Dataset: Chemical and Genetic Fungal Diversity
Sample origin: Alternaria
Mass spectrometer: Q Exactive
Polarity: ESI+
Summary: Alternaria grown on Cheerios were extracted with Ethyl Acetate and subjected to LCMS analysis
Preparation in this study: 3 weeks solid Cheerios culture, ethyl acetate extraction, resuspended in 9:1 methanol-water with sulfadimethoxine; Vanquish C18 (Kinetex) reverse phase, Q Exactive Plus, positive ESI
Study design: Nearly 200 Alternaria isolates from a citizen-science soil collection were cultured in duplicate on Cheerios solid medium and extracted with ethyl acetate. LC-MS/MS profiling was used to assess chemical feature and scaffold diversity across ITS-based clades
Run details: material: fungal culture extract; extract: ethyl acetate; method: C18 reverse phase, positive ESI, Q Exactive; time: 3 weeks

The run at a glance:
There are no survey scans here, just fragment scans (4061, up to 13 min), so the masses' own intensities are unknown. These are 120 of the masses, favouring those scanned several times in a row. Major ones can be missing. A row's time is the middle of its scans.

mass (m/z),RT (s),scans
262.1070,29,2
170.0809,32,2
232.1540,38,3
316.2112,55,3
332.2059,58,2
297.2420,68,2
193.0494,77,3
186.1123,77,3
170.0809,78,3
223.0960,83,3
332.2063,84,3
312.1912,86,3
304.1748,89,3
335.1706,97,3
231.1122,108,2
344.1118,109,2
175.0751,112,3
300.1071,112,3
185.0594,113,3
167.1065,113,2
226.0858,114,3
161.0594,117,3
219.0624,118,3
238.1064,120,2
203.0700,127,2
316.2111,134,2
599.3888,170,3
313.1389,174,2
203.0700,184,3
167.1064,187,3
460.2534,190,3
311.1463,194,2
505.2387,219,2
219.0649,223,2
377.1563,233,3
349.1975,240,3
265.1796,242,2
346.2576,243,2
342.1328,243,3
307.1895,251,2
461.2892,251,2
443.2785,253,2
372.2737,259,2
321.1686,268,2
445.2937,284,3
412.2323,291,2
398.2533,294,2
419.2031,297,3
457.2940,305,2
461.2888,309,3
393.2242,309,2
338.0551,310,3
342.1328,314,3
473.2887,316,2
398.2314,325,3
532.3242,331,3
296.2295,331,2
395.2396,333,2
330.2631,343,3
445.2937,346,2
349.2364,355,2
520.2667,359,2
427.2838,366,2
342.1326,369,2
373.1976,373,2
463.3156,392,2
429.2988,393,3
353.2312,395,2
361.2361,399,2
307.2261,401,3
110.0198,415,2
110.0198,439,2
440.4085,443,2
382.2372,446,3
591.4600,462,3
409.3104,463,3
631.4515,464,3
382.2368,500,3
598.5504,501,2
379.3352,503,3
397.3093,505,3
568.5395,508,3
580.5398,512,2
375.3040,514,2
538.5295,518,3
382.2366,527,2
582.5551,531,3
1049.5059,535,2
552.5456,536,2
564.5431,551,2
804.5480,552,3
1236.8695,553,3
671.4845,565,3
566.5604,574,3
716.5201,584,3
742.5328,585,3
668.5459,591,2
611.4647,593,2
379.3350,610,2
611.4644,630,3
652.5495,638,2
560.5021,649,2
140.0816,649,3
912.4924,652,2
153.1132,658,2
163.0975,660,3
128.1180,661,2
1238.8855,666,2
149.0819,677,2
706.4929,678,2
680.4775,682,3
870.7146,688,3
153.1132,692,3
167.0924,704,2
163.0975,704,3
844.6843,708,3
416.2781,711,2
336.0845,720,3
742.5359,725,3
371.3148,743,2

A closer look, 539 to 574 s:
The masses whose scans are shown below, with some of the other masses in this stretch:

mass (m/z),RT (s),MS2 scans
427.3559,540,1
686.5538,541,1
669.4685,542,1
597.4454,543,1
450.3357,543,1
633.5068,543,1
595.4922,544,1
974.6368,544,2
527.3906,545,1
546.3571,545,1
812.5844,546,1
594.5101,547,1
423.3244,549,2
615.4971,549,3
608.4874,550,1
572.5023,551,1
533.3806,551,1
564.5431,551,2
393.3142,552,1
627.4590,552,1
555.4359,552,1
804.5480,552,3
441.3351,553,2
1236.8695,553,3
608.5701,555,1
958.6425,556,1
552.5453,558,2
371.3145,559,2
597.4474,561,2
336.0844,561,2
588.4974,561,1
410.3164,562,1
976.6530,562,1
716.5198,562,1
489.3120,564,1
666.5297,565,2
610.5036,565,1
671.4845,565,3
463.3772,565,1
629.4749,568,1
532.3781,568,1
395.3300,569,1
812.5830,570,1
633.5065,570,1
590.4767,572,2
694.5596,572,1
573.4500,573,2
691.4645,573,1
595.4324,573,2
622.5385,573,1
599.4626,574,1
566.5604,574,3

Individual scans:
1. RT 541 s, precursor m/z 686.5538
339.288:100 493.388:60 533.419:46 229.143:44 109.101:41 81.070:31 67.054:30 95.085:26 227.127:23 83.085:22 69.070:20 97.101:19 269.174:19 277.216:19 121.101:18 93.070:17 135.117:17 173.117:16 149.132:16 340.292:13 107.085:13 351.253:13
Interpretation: Assigned product ions: 339.288 C21H39O3+, 229.143 C12H21O4+, 109.101 C8H13+, 95.085 C7H11+, 81.070 C6H9+, 67.054 C5H7+. Ion formula probably C39H76NO8+.

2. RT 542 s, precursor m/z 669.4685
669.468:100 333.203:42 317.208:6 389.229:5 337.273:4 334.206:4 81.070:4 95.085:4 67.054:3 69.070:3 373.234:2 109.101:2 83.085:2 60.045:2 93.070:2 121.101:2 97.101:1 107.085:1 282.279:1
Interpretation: Ion formula probably C39H66NaO7+.

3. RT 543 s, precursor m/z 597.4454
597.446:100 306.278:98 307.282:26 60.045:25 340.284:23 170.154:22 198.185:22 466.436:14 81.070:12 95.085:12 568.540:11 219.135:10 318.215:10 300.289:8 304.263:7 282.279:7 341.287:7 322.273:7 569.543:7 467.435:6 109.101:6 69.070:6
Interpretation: Ion formula probably C36H62NaO5+. This scan alone may not settle the call. Some main peaks are unassigned, so the spectrum may be mixed.

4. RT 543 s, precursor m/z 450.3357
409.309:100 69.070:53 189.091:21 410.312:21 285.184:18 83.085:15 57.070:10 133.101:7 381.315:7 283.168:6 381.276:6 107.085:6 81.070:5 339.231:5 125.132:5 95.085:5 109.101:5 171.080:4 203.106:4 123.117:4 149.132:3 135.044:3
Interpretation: Ion formula probably C30H44NO2+. This ion alone may not settle the call. Confidence 0.61.

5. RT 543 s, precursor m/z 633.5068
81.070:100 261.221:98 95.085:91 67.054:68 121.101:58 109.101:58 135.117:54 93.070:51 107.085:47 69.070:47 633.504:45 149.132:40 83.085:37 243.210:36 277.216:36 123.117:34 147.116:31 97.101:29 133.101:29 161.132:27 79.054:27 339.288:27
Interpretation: Peaks explained: 261.221 C18H29O+, 95.085 C7H11+, 81.070 C6H9+. Ion formula probably C39H69O6+.

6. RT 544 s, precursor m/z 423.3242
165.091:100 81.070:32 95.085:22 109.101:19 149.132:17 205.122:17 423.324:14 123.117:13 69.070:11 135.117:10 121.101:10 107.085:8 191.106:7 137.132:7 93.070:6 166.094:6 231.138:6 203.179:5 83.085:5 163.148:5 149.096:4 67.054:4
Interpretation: The ion is C29H43O2+. Confidence 1.00. Class: Prenol lipids.

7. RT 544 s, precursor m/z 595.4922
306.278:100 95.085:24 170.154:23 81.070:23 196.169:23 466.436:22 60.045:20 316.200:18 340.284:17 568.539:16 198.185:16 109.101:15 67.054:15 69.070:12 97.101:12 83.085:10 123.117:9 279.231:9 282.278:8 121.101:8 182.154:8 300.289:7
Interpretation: Ion formula probably C36H67O6+. This scan alone may not settle the call. Some main peaks are unassigned, so the spectrum may be mixed.

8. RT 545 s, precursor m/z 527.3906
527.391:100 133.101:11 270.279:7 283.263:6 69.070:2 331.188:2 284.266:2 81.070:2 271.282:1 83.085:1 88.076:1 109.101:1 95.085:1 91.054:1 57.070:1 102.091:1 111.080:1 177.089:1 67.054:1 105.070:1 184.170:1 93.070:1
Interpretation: Ion C28H56NaO7+, likely [M+Na]+ of C28H56O7; structure open. Confidence 0.71.
Structure candidates for C28H56O7 [M+Na]+, most likely first: CCCCCCCCCCCCCCCC(=O)OCCOCCOCCOCCOCCOCC (0.34) | CCCCCCCCCCCCCCCCCC(=O)OCCOCCOCCOCCOCCO (0.22) | other (0.44)

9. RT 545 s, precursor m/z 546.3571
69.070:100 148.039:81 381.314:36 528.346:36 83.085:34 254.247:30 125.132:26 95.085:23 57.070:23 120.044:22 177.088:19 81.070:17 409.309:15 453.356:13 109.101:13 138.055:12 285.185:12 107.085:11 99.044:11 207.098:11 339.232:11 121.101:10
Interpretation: Losses from the precursor: H2O to 528.346. Ranked ion formulas (unconfirmed): C35H48NO4+ 0.87. Assuming C35H48NO4+: fragments: 528.346 C35H46NO3+, 381.314 C27H41O+, 254.247 C16H32NO+, 148.039 C8H6NO2+, 83.085 C6H11+, 69.070 C5H9+.

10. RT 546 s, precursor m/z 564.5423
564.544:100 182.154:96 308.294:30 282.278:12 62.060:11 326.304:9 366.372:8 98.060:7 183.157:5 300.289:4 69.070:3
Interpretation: Fragments with one fitting formula: 98.060 C5H8NO+, 62.060 C2H8NO+.

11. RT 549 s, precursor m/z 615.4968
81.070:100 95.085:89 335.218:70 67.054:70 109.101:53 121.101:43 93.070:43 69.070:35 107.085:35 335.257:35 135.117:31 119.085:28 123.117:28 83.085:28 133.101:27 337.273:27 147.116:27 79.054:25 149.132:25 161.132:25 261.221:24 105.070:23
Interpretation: Ion C39H67O5+, likely [M+H]+ of C39H66O5; structure open. Confidence 0.95. Class: Glycerolipids.

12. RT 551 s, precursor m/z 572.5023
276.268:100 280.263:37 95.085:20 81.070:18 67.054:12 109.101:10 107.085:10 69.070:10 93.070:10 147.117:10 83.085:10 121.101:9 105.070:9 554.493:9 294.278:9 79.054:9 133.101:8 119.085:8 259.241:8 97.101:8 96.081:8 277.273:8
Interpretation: Ion formula probably C37H66NO3+. Confidence 0.78.

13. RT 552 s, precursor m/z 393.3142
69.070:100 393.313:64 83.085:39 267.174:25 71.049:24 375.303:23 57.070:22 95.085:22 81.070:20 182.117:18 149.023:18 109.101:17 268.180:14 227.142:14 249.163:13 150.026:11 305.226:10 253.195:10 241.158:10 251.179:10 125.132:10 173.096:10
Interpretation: Assigned product ions: 267.174 C19H23O+, 83.085 C6H11+, 71.049 C4H7O+, 69.070 C5H9+. The ion is C28H41O+. Confidence 0.96. Class: Steroids and steroid derivatives.

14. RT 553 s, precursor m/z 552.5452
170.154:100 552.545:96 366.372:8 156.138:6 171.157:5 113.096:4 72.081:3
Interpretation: Fragment formulas: 366.372 C24H48NO+, 170.154 C10H20NO+, 156.138 C9H18NO+. Ion C34H70N3O2+, likely [M+H]+ of C34H69N3O2; structure open. Confidence 0.81. Class: Fatty Acyls.
Structure candidates for C34H69N3O2 [M+H]+, most likely first: CCCCCCCCCCCCCCCCCCCC(=O)NCCCCNCCCNC(=O)CCCCCC (in silico) (0.12) | other (0.88)

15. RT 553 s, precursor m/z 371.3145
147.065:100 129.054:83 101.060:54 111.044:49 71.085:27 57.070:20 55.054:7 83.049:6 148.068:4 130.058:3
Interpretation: Di(2-ethylhexyl) adipate, C22H42O4, [M+H]+, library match (level 2). SMILES CCCCC(CC)COC(=O)CCCCC(=O)OCC(CC)CCCC. Compound class: Lipids and lipid-like molecules / Fatty Acyls.

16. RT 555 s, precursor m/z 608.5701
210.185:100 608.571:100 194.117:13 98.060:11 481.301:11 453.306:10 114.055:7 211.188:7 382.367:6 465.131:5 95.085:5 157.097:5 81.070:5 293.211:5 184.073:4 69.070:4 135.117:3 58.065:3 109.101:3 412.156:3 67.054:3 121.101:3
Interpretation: Fragments with one fitting formula: 157.097 C7H13N2O2+, 114.055 C5H8NO2+, 98.060 C5H8NO+, 95.085 C7H11+, 81.070 C6H9+. Ranked ion formulas (unconfirmed): C37H74N3O3+ 0.40.

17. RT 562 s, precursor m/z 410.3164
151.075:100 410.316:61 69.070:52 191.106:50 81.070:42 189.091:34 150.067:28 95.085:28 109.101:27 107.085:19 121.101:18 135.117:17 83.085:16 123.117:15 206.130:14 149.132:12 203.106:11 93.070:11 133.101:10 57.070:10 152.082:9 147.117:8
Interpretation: Fragments: 151.075 C9H11O2+, 69.070 C5H9+. Level 4: C28H42O2+.

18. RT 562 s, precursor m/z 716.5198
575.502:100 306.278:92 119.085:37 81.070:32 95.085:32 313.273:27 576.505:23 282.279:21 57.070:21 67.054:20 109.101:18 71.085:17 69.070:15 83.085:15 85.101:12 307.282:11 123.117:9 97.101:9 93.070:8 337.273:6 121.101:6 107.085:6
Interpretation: Assigned product ions: 575.502 C37H67O4+, 306.278 C20H36NO+, 119.085 C9H11+, 81.070 C6H9+. Fragments are those of a phosphatidylethanolamine. Mass fits PE 34:2, C39H74NO8P, as [M+H]+.

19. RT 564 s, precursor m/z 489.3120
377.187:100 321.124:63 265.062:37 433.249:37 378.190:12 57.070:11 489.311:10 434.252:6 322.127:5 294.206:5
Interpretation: Ion C29H46O4P+, likely [M+H]+ of C29H45O4P; structure open. Confidence 0.96. Class: Organic phosphoric acids and derivatives.

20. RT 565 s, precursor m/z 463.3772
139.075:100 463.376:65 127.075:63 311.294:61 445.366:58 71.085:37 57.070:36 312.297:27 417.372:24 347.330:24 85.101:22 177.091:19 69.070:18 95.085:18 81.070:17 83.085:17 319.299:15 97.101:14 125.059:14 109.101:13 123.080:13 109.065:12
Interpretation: The ion is C29H51O4+. Confidence 0.99.

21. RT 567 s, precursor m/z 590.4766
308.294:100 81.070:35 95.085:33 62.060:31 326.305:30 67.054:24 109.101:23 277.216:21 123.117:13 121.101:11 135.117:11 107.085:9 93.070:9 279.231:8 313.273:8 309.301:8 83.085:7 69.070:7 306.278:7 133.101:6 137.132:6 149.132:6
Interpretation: Ion formula probably C36H64NO5+. This ion alone may not settle the call. Confidence 0.81.

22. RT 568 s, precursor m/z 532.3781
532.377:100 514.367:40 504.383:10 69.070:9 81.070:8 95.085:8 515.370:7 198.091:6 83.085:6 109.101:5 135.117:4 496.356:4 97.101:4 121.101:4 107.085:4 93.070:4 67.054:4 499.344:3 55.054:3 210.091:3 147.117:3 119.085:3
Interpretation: Ion formula probably C35H50NO3+. Confidence 0.77.

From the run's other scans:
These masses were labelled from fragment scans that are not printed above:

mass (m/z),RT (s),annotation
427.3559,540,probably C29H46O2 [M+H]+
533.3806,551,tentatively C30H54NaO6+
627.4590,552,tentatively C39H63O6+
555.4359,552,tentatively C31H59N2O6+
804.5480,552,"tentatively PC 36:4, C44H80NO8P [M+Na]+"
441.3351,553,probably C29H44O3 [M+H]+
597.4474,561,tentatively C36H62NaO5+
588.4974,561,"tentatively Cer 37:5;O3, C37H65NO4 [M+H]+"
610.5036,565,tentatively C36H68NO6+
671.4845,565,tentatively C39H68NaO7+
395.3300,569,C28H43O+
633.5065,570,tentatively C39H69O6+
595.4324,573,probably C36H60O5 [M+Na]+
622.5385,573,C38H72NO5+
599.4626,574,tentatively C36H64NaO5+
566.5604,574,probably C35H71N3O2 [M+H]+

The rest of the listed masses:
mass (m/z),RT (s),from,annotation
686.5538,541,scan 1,tentatively C39H76NO8+
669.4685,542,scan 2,tentatively C39H66NaO7+
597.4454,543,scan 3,tentatively C36H62NaO5+ (the spectrum may be mixed)
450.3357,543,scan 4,tentatively C30H44NO2+
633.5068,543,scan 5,tentatively C39H69O6+
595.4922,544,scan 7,tentatively C36H67O6+ (the spectrum may be mixed)
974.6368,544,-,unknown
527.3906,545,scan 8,probably C28H56O7 [M+Na]+
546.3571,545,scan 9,unknown
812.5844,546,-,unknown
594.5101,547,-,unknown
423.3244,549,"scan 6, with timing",probably [M+H-H2O]+ of the molecule that gives 441.3351 (C29H44O3)
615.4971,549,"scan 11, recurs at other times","probably C39H66O5 [M+H]+ (perhaps background, or a peak's tail)"
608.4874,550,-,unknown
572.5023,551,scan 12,tentatively C37H66NO3+
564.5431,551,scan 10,unknown
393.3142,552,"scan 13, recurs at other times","C28H41O+ (perhaps background, or a peak's tail)"
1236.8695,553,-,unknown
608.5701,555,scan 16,unknown
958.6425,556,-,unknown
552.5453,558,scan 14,probably C34H69N3O2 [M+H]+
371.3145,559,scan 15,"putatively Di(2-ethylhexyl) adipate, C22H42O4 [M+H]+, usually a lab contaminant"
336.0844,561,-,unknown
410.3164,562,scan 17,C28H42O2+
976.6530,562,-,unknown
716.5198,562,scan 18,"PE 34:2, C39H74NO8P [M+H]+"
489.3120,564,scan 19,probably C29H45O4P [M+H]+
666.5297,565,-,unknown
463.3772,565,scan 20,C29H51O4+
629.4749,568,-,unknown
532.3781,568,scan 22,tentatively C35H50NO3+
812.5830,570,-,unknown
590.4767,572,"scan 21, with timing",probably [M+NH4]+ of the molecule that gives 595.4324 (C36H60O5)
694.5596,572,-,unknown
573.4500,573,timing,probably [M+H]+ of the molecule that gives 595.4324 (C36H60O5)
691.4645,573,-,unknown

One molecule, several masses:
- At 553 s, 2 masses probably come from one molecule, C29H44O3: 441.3351 [M+H]+ and 423.3244 [M+H-H2O]+.
- At 573 s, 3 masses probably come from one molecule, C36H60O5: 595.4324 [M+Na]+, 573.4500 [M+H]+ and 590.4767 [M+NH4]+.